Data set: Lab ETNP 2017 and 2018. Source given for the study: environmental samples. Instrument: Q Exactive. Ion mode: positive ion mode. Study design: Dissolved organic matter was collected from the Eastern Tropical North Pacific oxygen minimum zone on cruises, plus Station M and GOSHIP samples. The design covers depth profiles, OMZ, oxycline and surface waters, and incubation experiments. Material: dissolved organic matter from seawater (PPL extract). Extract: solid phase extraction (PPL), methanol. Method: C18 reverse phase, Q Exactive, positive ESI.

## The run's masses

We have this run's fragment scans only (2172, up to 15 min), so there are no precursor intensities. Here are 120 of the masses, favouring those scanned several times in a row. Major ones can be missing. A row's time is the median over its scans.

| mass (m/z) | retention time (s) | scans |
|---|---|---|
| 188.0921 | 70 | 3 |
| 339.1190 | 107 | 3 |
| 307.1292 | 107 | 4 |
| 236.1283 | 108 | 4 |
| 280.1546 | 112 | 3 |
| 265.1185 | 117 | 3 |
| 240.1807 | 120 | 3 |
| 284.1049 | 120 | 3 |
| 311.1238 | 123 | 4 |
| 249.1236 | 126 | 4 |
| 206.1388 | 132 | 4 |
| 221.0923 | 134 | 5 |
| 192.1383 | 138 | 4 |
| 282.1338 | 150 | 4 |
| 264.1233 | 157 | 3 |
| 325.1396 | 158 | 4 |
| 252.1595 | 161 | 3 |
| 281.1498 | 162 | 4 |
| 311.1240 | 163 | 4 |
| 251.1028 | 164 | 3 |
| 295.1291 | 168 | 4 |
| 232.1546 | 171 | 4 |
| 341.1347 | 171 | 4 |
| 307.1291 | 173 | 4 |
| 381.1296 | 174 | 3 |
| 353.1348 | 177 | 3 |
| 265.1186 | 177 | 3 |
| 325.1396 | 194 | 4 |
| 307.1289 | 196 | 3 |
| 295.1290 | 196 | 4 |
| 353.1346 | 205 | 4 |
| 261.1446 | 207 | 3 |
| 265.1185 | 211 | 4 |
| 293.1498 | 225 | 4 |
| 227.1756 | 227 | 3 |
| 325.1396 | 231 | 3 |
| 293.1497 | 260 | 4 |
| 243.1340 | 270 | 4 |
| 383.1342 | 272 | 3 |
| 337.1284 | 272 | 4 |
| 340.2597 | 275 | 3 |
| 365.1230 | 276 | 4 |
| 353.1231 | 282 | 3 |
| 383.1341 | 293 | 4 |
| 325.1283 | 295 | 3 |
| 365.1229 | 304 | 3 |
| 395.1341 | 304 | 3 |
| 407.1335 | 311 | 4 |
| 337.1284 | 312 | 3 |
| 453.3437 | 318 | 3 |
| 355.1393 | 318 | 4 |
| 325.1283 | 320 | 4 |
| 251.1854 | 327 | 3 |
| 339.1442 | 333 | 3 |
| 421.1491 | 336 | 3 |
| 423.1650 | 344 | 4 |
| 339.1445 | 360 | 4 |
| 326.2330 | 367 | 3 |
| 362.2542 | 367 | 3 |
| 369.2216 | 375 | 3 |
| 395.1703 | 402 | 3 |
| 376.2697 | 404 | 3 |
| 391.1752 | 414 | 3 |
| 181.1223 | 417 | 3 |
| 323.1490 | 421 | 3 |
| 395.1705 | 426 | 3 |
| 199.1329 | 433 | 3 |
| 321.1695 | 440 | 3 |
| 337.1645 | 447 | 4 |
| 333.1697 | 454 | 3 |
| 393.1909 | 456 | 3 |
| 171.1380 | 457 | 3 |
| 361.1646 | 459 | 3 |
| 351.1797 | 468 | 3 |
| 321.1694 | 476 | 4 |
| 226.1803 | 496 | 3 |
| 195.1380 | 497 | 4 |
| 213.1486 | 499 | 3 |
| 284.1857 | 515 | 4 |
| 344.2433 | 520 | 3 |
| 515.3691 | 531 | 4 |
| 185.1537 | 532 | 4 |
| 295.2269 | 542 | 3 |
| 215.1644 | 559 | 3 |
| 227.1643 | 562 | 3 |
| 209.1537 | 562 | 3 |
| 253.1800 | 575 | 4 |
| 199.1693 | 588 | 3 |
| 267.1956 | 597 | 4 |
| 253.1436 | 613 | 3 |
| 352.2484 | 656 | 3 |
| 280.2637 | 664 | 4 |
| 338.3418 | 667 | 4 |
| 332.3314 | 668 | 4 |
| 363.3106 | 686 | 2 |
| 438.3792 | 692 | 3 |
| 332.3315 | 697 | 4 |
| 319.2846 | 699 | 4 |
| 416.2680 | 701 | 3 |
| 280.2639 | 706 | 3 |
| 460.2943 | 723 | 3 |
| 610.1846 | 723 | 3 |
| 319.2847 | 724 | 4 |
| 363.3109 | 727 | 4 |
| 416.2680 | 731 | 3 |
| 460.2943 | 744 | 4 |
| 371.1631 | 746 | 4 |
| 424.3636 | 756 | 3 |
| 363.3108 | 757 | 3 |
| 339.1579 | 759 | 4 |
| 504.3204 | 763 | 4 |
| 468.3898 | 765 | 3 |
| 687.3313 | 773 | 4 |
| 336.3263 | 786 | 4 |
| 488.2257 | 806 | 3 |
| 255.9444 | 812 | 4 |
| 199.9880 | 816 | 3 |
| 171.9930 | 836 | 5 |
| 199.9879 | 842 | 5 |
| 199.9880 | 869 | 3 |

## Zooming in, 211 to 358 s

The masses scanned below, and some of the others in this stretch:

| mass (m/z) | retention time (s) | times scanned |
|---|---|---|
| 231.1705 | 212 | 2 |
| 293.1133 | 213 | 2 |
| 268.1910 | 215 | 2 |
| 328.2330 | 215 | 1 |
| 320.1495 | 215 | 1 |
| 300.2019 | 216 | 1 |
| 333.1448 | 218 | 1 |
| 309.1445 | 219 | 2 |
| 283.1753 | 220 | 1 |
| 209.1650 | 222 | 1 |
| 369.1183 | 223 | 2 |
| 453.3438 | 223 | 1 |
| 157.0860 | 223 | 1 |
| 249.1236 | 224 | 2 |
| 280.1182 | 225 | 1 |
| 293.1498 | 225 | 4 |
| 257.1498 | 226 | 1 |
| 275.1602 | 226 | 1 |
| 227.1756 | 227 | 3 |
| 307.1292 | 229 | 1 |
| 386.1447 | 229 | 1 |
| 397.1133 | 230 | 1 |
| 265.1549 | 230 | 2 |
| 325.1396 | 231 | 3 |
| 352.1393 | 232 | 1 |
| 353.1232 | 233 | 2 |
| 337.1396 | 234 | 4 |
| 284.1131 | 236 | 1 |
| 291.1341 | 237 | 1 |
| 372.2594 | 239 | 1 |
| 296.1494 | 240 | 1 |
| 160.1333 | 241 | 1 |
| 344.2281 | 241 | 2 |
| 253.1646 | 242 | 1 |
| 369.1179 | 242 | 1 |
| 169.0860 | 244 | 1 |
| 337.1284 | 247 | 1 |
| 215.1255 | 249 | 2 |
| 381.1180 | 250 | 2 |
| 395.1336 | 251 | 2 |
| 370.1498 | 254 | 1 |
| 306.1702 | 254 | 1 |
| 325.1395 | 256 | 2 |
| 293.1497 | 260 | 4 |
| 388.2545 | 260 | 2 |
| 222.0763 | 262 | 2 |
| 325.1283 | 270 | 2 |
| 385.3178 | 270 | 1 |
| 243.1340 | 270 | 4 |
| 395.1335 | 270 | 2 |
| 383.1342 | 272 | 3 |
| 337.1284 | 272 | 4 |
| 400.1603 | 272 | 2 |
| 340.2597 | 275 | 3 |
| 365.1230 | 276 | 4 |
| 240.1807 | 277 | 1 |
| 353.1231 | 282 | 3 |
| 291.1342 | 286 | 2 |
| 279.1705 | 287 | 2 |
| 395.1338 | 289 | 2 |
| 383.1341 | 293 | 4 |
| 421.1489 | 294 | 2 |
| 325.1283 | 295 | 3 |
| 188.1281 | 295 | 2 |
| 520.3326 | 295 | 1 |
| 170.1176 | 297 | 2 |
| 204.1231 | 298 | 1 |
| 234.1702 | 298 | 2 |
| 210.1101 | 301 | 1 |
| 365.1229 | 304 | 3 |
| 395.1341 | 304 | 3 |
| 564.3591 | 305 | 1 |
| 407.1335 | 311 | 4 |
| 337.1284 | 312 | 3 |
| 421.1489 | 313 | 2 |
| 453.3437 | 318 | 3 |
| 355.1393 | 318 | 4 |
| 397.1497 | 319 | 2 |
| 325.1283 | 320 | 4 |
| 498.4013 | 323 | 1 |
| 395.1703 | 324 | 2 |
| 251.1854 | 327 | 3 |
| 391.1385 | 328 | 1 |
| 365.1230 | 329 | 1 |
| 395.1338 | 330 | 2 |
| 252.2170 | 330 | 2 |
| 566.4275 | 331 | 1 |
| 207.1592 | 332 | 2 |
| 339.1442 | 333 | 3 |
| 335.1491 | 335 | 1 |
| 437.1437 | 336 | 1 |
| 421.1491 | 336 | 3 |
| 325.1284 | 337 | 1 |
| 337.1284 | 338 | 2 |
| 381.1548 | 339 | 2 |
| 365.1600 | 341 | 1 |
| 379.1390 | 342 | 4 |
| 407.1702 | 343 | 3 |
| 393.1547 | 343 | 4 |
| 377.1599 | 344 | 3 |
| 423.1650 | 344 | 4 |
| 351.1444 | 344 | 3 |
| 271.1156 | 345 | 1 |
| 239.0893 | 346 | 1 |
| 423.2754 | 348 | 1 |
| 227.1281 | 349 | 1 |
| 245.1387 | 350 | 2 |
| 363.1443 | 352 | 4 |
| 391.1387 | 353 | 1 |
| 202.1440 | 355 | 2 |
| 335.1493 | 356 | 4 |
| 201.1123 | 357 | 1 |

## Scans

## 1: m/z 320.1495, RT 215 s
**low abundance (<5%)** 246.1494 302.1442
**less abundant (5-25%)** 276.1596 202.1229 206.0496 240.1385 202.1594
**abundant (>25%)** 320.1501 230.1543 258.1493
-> Ion C17H22NO5+, likely [M+H]+ of C17H21NO5; structure open.
Peak assignments: 202.1229 C13H16NO+; 202.1594 C14H20N+; 230.1543 C15H20NO+; 240.1385 C16H18NO+; 246.1494 C15H20NO2+; 258.1493 C16H20NO2+; 276.1596 C16H22NO3+; 320.1501 precursor

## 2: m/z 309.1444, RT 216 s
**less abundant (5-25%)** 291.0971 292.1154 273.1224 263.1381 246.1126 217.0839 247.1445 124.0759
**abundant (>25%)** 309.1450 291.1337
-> Composition C15H21N2O5+; not identified further.
Peak assignments: 124.0759 C7H10NO+; 246.1126 C14H16NO3+; 247.1445 C14H19N2O2+; 291.1337 C15H19N2O4+; 309.1450 precursor

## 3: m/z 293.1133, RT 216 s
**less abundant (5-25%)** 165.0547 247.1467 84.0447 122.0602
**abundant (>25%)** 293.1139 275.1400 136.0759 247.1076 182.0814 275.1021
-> Ion formula probably C14H17N2O5+. The call may need more than this one scan.
Peak assignments: 84.0447 C4H6NO+; 122.0602 C7H8NO+; 136.0759 C8H10NO+; 165.0547 C9H9O3+; 182.0814 C9H12NO3+; 247.1076 C13H15N2O3+; 275.1021 C14H15N2O4+; 293.1139 precursor

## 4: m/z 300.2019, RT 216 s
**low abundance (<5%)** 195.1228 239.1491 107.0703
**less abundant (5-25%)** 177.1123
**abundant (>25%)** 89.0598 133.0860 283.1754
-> Hexaethylene glycol, OCCOCCOCCOCCOCCOCCO; C12H26O7, [M+NH4]+. No standard was run.
Structure candidates for C12H26O7 [M+NH4]+, most likely first: Hexaethylene glycol, OCCOCCOCCOCCOCCOCCO, p=0.95; not listed, p=0.05
Peak assignments: 89.0598 C4H9O2+ from *CCOCCO; 133.0860 C6H13O3+ from *CCOCCOCCO; 283.1754 C12H27O7+

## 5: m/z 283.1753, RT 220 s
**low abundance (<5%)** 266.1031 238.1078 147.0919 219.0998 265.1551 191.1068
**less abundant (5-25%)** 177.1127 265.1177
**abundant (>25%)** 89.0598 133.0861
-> Elutes with scan 4, and together they fit one molecule, C12H26O7, as [M+NH4]+ there and [M+H]+ here. Likely Hexaethylene glycol, OCCOCCOCCOCCOCCOCCO (C12H26O7, [M+H]+).
Structure candidates for C12H26O7 [M+H]+, most likely first: Hexaethylene glycol, OCCOCCOCCOCCOCCOCCO, p=0.81; not listed, p=0.19
Peak assignments: 89.0598 C4H9O2+ from *CCOCCO; 133.0861 C6H13O3+ from *CCOCCOCCO; 177.1127 C8H17O4+ from *CCOCCOCCOCCO

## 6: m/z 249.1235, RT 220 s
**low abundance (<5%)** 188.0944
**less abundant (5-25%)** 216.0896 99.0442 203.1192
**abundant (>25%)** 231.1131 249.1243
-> Ion C13H17N2O3+, likely [M+H]+ of C13H16N2O3; structure open.
Peak assignments: 99.0442 C5H7O2+; 231.1131 C13H15N2O2+; 249.1243 precursor

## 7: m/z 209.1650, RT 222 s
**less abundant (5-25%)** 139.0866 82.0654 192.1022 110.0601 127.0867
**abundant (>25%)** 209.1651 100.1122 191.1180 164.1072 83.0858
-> Composition C12H21N2O+; not identified further.
Peak assignments: 82.0654 C5H8N+; 83.0858 C6H11+; 100.1122 C6H14N+; 110.0601 C6H8NO+; 127.0867 C6H11N2O+; 139.0866 C7H11N2O+; 164.1072 C10H14NO+; 209.1651 precursor

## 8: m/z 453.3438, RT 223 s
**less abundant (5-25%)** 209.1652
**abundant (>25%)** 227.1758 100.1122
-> Composition C24H45N4O4+; not identified further.
Peak assignments: 100.1122 C6H14N+; 209.1652 C12H21N2O+; 227.1758 C12H23N2O2+

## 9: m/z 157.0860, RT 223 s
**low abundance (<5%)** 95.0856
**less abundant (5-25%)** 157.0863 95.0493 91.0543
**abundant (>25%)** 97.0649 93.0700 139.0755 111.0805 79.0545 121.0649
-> Composition C8H13O3+; not identified further.
Peak assignments: 79.0545 C6H7+; 91.0543 C7H7+; 93.0700 C7H9+; 95.0493 C6H7O+; 95.0856 C7H11+; 97.0649 C6H9O+; 111.0805 C7H11O+; 121.0649 C8H9O+; 139.0755 C8H11O2+; 157.0863 precursor

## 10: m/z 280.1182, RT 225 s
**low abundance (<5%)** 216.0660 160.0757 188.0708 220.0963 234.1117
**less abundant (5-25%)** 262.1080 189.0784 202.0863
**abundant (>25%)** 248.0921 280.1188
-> Composition C14H18NO5+; not identified further.
Peak assignments: 160.0757 C10H10NO+; 188.0708 C11H10NO2+; 189.0784 C11H11NO2+•; 202.0863 C12H12NO2+; 216.0660 C12H10NO3+; 248.0921 C13H14NO4+; 262.1080 C14H16NO4+; 280.1188 precursor

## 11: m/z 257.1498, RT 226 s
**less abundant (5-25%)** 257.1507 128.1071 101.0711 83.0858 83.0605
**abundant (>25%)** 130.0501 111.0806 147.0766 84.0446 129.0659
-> Composition C12H21N2O4+; not identified further. Likely class: Carboxylic acids and derivatives.
Peak assignments: 83.0605 C4H7N2+; 83.0858 C6H11+; 84.0446 C4H6NO+; 101.0711 C4H9N2O+; 111.0806 C7H11O+; 128.1071 C7H14NO+; 129.0659 C5H9N2O2+; 130.0501 C5H8NO3+; 147.0766 C5H11N2O3+; 257.1507 precursor

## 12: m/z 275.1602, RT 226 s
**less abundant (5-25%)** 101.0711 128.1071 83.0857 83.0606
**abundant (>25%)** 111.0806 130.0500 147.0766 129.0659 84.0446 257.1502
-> Ion C12H23N2O5+, likely [M+H]+ of C12H22N2O5; structure open.
Peak assignments: 83.0606 C4H7N2+; 83.0857 C6H11+; 84.0446 C4H6NO+; 101.0711 C4H9N2O+; 111.0806 C7H11O+; 128.1071 C7H14NO+; 129.0659 C5H9N2O2+; 130.0500 C5H8NO3+; 147.0766 C5H11N2O3+; 257.1502 C12H21N2O4+

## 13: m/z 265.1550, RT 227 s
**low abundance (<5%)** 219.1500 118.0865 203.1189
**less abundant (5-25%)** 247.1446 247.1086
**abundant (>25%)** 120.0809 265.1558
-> Composition C14H21N2O3+; not identified further. Likely class: Carboxylic acids and derivatives.
Peak assignments: 120.0809 C8H10N+; 247.1446 C14H19N2O2+; 265.1558 precursor

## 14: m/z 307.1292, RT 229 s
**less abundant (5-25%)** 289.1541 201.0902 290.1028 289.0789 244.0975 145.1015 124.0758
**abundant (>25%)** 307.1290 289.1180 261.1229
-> Composition C15H19N2O5+; not identified further.
Peak assignments: 124.0758 C7H10NO+; 145.1015 C11H13+; 244.0975 C14H14NO3+; 261.1229 C14H17N2O3+; 289.1180 C15H17N2O4+; 290.1028 C15H16NO5+; 307.1290 precursor

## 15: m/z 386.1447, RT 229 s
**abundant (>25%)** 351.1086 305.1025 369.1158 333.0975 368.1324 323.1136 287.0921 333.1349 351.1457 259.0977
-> Ion C17H24NO9+, likely [M+NH4]+ of C17H20O9; structure open.
Peak assignments: 259.0977 C15H15O4+; 287.0921 C16H15O5+; 305.1025 C16H17O6+; 323.1136 C16H19O7+; 333.0975 C17H17O7+; 351.1086 C17H19O8+

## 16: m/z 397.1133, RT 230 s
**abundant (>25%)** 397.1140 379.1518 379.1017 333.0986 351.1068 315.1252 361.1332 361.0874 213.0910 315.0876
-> Ion C18H21O10+, likely [M+H]+ of C18H20O10; structure open.
Peak assignments: 213.0910 C14H13O2+; 315.0876 C17H15O6+; 351.1068 C17H19O8+; 379.1017 C18H19O9+; 397.1140 precursor

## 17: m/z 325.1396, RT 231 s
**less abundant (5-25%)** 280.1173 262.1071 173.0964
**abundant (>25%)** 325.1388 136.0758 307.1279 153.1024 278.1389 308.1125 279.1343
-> Composition C15H21N2O6+; not identified further.
Peak assignments: 136.0758 C8H10NO+; 153.1024 C8H13N2O+; 173.0964 C12H13O+; 262.1071 C14H16NO4+; 279.1343 C14H19N2O4+; 280.1173 C14H18NO5+; 308.1125 C15H18NO6+; 325.1388 precursor

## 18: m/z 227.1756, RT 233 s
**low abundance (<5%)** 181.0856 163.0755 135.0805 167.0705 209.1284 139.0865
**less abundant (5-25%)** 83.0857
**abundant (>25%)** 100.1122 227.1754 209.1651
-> Composition C12H23N2O2+; not identified further.
Peak assignments: 83.0857 C6H11+; 100.1122 C6H14N+; 209.1651 C12H21N2O+; 227.1754 precursor

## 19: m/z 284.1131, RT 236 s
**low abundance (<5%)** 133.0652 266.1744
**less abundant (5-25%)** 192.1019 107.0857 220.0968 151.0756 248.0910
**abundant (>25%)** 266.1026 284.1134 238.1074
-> Ion C13H18NO6+, likely [M+H]+ of C13H17NO6; structure open.
Peak assignments: 107.0857 C8H11+; 133.0652 C9H9O+; 151.0756 C9H11O2+; 192.1019 C11H14NO2+; 220.0968 C12H14NO3+; 238.1074 C12H16NO4+; 248.0910 C13H14NO4+; 266.1026 C13H16NO5+; 284.1134 precursor

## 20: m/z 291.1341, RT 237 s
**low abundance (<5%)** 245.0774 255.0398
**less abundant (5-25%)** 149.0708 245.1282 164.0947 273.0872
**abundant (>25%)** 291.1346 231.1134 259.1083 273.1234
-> Composition C15H19N2O4+; not identified further.
Peak assignments: 149.0708 C8H9N2O+; 164.0947 C9H12N2O+•; 231.1134 C13H15N2O2+; 245.1282 C14H17N2O2+; 259.1083 C14H15N2O3+; 273.1234 C15H17N2O3+; 291.1346 precursor

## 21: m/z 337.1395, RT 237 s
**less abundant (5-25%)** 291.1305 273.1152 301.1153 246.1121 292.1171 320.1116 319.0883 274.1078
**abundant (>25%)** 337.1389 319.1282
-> Composition C16H21N2O6+; not identified further.
Peak assignments: 246.1121 C14H16NO3+; 274.1078 C15H16NO4+; 319.1282 C16H19N2O5+; 337.1389 precursor

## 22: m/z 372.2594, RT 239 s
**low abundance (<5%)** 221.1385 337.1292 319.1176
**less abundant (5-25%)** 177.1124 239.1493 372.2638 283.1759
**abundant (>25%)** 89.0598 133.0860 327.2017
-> Ion C16H38NO8+, likely [M+NH4]+ of C16H34O8; structure open. Likely class: Organooxygen compounds.
Structure candidates for C16H34O8 [M+NH4]+, most likely first: CCOCCOCCOCCOCCOCCOCCOCCO, p=0.20; not listed, p=0.80
Peak assignments: 89.0598 C4H9O2+; 133.0860 C6H13O3+; 177.1124 C8H17O4+; 239.1493 C10H23O6+; 283.1759 C12H27O7+; 327.2017 C14H31O8+; 372.2638 precursor

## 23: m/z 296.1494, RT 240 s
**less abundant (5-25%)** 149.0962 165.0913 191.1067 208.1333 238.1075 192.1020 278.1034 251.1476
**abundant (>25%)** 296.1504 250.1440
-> Ion C15H22NO5+, likely [M+H]+ of C15H21NO5; structure open.
Peak assignments: 149.0962 C10H13O+; 165.0913 C10H13O2+; 191.1067 C12H15O2+; 192.1020 C11H14NO2+; 208.1333 C12H18NO2+; 238.1075 C12H16NO4+; 250.1440 C14H20NO3+; 296.1504 precursor

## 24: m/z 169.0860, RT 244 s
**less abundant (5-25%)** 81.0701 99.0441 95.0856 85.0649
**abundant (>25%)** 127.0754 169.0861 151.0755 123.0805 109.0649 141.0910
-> Composition C9H13O3+; not identified further. This scan alone may not settle the call.
Structure candidates for C9H12O3 [M+H]+, most likely first: 3-methyl-2-(3-oxobutyl)-2H-furan-5-one, CC(=O)CCC1OC(=O)C=C1C, p=0.17; Epoxyoxophorone, CC1(C)CC(=O)C2OC2(C)C1=O, p=0.04; 2-(3-oxobutyl)cyclopentane-1,3-dione, CC(=O)CCC1C(=O)CCC1=O, p=0.03; not listed, p=0.76
Peak assignments: 81.0701 C6H9+; 85.0649 C5H9O+; 95.0856 C7H11+; 99.0441 C5H7O2+; 109.0649 C7H9O+; 123.0805 C8H11O+; 127.0754 C7H11O2+; 141.0910 C8H13O2+; 151.0755 C9H11O2+; 169.0861 precursor

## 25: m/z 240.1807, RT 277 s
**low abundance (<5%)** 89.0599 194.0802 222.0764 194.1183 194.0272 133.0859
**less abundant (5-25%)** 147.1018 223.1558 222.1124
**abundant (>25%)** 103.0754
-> Tentatively Tetraglyme, COCCOCCOCCOCCOC (C10H22O5, [M+NH4]+). The call may need more than this one scan.
Structure candidates for C10H22O5 [M+NH4]+, most likely first: Tetraglyme, COCCOCCOCCOCCOC, p=0.51; not listed, p=0.49
Peak assignments: 103.0754 C5H11O2+; 147.1018 C7H15O3+

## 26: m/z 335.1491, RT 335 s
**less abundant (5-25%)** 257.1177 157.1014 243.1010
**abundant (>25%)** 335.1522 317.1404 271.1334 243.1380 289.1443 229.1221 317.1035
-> Losses from the precursor: CH2O2 to 289.1443, CH2O2 + H2O to 271.1334. Fragments with one fitting formula: 157.1014 C12H13+. Formula: undetermined. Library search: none.

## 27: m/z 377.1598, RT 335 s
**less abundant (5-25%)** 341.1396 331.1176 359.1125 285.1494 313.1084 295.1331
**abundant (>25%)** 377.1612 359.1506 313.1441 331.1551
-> Ion C20H25O7+, likely [M+H]+ of C20H24O7; structure open.
Structure candidates for C20H24O7 [M+H]+, most likely first: Ailanthone, C=C1C(O)C2(O)OCC34C(CC5C(C)=CC(=O)C(O)C5(C)C23)OC(=O)CC14, p=0.07; CC1C(=O)OC2CC34C5CC(C(C)(C)C)C36CC(=O)OC6OC4(C(=O)O5)C21, p=0.05; Shinjudilactone, CC1=CC(=O)C(O)C2(C)C1CC1OC(=O)CC3C(C)C4(O)C(=O)OCC13C42, p=0.05; not listed, p=0.83
Peak assignments: 285.1494 C18H21O3+; 295.1331 C19H19O3+; 313.1441 C19H21O4+; 331.1176 C18H19O6+; 331.1551 C19H23O5+; 341.1396 C20H21O5+; 377.1612 precursor

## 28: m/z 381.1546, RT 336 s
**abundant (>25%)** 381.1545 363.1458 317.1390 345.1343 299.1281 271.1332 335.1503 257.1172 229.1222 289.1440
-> Ion C19H25O8+, likely [M+H]+ of C19H24O8; structure open.
Peak assignments: 229.1222 C15H17O2+; 257.1172 C16H17O3+; 271.1332 C17H19O3+; 289.1440 C17H21O4+; 299.1281 C18H19O4+; 317.1390 C18H21O5+; 335.1503 C18H23O6+; 345.1343 C19H21O6+; 381.1545 precursor

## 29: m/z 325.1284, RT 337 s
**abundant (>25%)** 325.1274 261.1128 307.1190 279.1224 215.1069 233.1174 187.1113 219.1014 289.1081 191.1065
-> Ion C16H21O7+, likely [M+H]+ of C16H20O7; structure open.
Peak assignments: 187.1113 C13H15O+; 191.1065 C12H15O2+; 215.1069 C14H15O2+; 219.1014 C13H15O3+; 233.1174 C14H17O3+; 261.1128 C15H17O4+; 279.1224 C15H19O5+; 289.1081 C16H17O5+; 325.1274 precursor

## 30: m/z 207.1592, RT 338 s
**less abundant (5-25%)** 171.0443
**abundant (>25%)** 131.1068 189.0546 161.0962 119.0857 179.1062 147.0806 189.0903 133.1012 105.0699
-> Ion C10H23O4+, likely [M+H]+ of C10H22O4; structure open.

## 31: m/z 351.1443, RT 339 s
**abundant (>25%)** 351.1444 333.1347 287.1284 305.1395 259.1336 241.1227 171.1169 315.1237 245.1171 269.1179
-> Ion C18H23O7+, likely [M+H]+ of C18H22O7; structure open.
Peak assignments: 171.1169 C13H15+; 241.1227 C16H17O2+; 245.1171 C15H17O3+; 259.1336 C16H19O3+; 269.1179 C17H17O3+; 287.1284 C17H19O4+; 305.1395 C17H21O5+; 315.1237 C18H19O5+; 351.1444 precursor

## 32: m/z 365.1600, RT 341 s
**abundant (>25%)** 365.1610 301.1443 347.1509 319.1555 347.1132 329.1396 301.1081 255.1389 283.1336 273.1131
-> Ion C19H25O7+, likely [M+H]+ of C19H24O7; structure open.
Peak assignments: 255.1389 C17H19O2+; 273.1131 C16H17O4+; 283.1336 C18H19O3+; 301.1081 C17H17O5+; 301.1443 C18H21O4+; 329.1396 C19H21O5+; 365.1610 precursor

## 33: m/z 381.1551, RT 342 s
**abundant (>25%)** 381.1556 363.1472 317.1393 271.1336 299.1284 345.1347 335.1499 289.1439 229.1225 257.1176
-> Ion C19H25O8+, likely [M+H]+ of C19H24O8; structure open.
Peak assignments: 229.1225 C15H17O2+; 257.1176 C16H17O3+; 271.1336 C17H19O3+; 289.1439 C17H21O4+; 299.1284 C18H19O4+; 317.1393 C18H21O5+; 335.1499 C18H23O6+; 345.1347 C19H21O6+; 381.1556 precursor

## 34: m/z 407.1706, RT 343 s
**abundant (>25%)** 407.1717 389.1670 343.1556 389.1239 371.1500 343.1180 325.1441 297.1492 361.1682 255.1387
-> Ion C21H27O8+, likely [M+H]+ of C21H26O8; structure open.
Peak assignments: 255.1387 C17H19O2+; 297.1492 C19H21O3+; 325.1441 C20H21O4+; 343.1180 C19H19O6+; 371.1500 C21H23O6+; 407.1717 precursor

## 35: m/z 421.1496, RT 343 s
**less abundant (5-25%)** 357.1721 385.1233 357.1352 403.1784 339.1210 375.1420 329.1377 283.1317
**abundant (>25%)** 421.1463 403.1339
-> Formula: undetermined. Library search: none.

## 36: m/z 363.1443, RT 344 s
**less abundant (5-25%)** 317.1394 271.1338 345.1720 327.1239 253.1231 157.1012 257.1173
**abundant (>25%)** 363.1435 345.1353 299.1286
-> Composition C19H23O7+; not identified further. May be an in-source fragment.
Peak assignments: 157.1012 C12H13+; 253.1231 C17H17O2+; 257.1173 C16H17O3+; 271.1338 C17H19O3+; 299.1286 C18H19O4+; 317.1394 C18H21O5+; 327.1239 C19H19O5+; 363.1435 precursor

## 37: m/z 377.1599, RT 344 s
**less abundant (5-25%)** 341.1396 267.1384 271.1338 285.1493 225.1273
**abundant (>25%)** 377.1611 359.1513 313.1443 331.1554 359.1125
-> Ion C20H25O7+, likely [M+H]+ of C20H24O7; structure open.
Structure candidates for C20H24O7 [M+H]+, most likely first: Ailanthone, C=C1C(O)C2(O)OCC34C(CC5C(C)=CC(=O)C(O)C5(C)C23)OC(=O)CC14, p=0.07; CC1C(=O)OC2CC34C5CC(C(C)(C)C)C36CC(=O)OC6OC4(C(=O)O5)C21, p=0.05; Shinjudilactone, CC1=CC(=O)C(O)C2(C)C1CC1OC(=O)CC3C(C)C4(O)C(=O)OCC13C42, p=0.05; not listed, p=0.83
Peak assignments: 225.1273 C16H17O+; 267.1384 C18H19O2+; 271.1338 C17H19O3+; 285.1493 C18H21O3+; 313.1443 C19H21O4+; 331.1554 C19H23O5+; 341.1396 C20H21O5+; 377.1611 precursor

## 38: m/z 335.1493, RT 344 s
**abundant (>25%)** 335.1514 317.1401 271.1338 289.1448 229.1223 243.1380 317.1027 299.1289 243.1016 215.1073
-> Losses from the precursor: 2 H2O to 299.1289, CH2O2 to 289.1448, CH2O2 + H2O to 271.1338. Formula: undetermined. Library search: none.

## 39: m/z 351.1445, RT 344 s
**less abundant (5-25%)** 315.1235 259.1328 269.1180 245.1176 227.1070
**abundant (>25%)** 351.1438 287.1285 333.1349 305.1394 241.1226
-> Ion C18H23O7+, likely [M+H]+ of C18H22O7; structure open.
Peak assignments: 227.1070 C15H15O2+; 241.1226 C16H17O2+; 245.1176 C15H17O3+; 259.1328 C16H19O3+; 269.1180 C17H17O3+; 287.1285 C17H19O4+; 305.1394 C17H21O5+; 315.1235 C18H19O5+; 351.1438 precursor

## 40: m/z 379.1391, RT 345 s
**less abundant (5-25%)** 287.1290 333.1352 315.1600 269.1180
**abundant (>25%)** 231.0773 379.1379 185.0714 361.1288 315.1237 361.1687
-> Ion formula probably C19H23O8+.
Peak assignments: 269.1180 C17H17O3+; 287.1290 C17H19O4+; 315.1237 C18H19O5+; 361.1288 C19H21O7+; 379.1379 precursor

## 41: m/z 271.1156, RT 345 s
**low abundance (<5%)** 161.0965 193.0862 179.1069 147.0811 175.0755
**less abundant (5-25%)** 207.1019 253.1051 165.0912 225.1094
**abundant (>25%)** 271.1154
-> Ion formula probably C11H20NaO6+. This ion alone may not settle the call.
Peak assignments: 147.0811 C10H11O+; 165.0912 C10H13O2+; 175.0755 C11H11O2+; 179.1069 C11H15O2+; 193.0862 C11H13O3+; 225.1094 C10H18NaO4+; 253.1051 C11H18NaO5+; 271.1154 precursor

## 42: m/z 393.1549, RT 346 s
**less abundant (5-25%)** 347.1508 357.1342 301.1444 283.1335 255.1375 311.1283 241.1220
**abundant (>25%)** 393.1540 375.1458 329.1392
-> Composition C20H25O8+; not identified further.
Peak assignments: 241.1220 C16H17O2+; 255.1375 C17H19O2+; 283.1335 C18H19O3+; 301.1444 C18H21O4+; 311.1283 C19H19O4+; 329.1392 C19H21O5+; 357.1342 C20H21O6+; 393.1540 precursor

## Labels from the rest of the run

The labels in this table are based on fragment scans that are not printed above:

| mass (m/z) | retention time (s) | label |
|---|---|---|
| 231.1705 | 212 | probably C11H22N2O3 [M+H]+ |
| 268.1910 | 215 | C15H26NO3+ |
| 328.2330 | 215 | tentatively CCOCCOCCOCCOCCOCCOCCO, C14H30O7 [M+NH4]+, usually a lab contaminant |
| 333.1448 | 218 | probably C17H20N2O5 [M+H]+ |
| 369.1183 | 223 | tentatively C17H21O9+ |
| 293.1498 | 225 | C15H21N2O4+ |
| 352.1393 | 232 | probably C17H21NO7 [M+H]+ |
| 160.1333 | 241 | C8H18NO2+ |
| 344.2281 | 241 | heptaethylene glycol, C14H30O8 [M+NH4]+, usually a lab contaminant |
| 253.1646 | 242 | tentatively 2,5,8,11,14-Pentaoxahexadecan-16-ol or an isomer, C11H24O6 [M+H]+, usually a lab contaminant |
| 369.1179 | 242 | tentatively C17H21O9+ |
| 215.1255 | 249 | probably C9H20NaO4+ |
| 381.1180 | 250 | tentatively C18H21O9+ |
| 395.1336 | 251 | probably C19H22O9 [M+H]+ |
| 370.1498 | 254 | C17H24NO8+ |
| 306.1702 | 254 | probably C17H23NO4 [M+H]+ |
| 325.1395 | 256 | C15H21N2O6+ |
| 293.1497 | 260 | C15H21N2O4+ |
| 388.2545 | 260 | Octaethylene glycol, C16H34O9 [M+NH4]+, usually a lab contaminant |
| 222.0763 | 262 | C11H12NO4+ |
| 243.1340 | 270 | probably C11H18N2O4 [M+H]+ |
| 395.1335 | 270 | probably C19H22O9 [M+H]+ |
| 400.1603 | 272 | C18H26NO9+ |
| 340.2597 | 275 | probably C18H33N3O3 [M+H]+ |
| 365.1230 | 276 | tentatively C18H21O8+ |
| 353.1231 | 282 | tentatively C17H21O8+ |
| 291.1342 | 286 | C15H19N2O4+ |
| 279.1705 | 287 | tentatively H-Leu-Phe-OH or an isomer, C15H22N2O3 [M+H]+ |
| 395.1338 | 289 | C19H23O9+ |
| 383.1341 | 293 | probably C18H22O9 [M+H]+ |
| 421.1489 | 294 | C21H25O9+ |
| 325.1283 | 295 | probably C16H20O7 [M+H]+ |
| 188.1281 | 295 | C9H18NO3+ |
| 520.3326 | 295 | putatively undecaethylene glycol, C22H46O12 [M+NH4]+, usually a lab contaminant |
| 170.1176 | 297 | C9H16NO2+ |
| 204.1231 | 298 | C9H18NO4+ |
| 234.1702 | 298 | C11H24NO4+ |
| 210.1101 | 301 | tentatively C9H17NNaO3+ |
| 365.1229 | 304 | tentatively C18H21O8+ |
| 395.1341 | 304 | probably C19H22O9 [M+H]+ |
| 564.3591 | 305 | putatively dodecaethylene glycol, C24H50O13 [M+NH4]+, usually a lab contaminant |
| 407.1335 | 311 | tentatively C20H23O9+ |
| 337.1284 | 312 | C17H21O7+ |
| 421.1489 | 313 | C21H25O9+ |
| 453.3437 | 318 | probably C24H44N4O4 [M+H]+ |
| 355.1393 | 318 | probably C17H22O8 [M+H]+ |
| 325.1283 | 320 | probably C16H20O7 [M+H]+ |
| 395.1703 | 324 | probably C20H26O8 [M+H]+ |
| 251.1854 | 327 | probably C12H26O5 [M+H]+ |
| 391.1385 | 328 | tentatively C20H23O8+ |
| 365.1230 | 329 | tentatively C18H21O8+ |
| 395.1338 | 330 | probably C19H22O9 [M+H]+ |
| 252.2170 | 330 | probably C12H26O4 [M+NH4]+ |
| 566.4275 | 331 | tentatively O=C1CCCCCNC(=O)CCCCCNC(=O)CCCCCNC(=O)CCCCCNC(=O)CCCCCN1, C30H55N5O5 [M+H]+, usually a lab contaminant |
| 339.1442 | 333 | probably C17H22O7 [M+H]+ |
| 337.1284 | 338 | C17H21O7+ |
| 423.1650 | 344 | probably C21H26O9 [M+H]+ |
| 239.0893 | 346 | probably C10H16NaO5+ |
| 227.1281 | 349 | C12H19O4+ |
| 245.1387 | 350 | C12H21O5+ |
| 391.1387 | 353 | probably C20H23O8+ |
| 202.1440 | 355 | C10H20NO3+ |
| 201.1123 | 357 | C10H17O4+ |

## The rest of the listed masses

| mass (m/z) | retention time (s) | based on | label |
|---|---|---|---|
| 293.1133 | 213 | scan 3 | tentatively C14H17N2O5+ |
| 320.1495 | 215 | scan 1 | probably C17H21NO5 [M+H]+ |
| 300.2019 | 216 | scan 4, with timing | probably [M+NH4]+ of the molecule that gives 283.1753 (likely Hexaethylene glycol), usually a lab contaminant |
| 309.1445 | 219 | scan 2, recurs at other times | C15H21N2O5+ (perhaps background, or a peak's tail) |
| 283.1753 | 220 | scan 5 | likely Hexaethylene glycol, C12H26O7 [M+H]+, usually a lab contaminant |
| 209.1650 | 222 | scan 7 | C12H21N2O+ |
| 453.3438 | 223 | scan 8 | C24H45N4O4+ |
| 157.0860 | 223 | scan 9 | C8H13O3+ |
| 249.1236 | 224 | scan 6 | probably C13H16N2O3 [M+H]+ |
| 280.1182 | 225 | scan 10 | C14H18NO5+ |
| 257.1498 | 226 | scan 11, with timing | probably [M+H-H2O]+ of the molecule that gives 275.1602 (C12H22N2O5) |
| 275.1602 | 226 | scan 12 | probably C12H22N2O5 [M+H]+ |
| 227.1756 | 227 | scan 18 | C12H23N2O2+ |
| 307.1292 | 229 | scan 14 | C15H19N2O5+ |
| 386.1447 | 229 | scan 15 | probably C17H20O9 [M+NH4]+ |
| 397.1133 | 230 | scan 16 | probably C18H20O10 [M+H]+ |
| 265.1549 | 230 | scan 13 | C14H21N2O3+ |
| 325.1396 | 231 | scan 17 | C15H21N2O6+ |
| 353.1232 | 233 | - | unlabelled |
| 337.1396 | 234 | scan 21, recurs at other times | C16H21N2O6+ (perhaps background, or a peak's tail) |
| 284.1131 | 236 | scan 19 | probably C13H17NO6 [M+H]+ |
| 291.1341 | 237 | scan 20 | C15H19N2O4+ |
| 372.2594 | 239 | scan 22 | probably C16H34O8 [M+NH4]+, in a PEG-type series, so probably a contaminant |
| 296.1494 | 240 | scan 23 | probably C15H21NO5 [M+H]+ |
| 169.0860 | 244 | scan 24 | probably C9H13O3+ |
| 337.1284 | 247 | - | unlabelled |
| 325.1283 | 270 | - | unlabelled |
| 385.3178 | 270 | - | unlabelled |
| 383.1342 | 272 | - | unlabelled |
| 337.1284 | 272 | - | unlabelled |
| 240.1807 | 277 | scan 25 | tentatively Tetraglyme, C10H22O5 [M+NH4]+, usually a lab contaminant |
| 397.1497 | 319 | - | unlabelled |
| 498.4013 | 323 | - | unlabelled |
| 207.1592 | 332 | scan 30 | probably C10H22O4 [M+H]+ |
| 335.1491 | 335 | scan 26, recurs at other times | unlabelled (perhaps background, or a peak's tail) |
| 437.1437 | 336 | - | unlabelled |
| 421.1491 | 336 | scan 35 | unlabelled |
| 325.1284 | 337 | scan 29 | probably C16H20O7 [M+H]+ |
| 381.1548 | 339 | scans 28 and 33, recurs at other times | probably C19H24O8 [M+H]+ (perhaps background, or a peak's tail) |
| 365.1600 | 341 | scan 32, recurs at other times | probably C19H24O7 [M+H]+ (perhaps background, or a peak's tail) |
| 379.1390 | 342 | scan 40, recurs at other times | tentatively C19H23O8+ (perhaps background, or a peak's tail) |
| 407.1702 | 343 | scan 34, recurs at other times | probably C21H26O8 [M+H]+ (perhaps background, or a peak's tail) |
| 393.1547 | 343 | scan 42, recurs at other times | C20H25O8+ (perhaps background, or a peak's tail) |
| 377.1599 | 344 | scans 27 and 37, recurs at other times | probably C20H24O7 [M+H]+ (perhaps background, or a peak's tail) |
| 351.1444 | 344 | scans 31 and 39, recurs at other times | probably C18H22O7 [M+H]+ (perhaps background, or a peak's tail) |
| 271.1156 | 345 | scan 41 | tentatively C11H20NaO6+ |
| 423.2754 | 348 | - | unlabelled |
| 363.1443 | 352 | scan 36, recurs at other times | C19H23O7+ (perhaps background, or a peak's tail) |
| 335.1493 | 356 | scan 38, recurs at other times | unlabelled (perhaps background, or a peak's tail) |

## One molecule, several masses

- At 220 s, 2 masses probably come from one molecule, likely Hexaethylene glycol (C12H26O7), usually a lab contaminant: 283.1753 [M+H]+ and 300.2019 [M+NH4]+.
- At 226 s, 2 masses probably come from one molecule, C12H22N2O5: 275.1602 [M+H]+ and 257.1498 [M+H-H2O]+.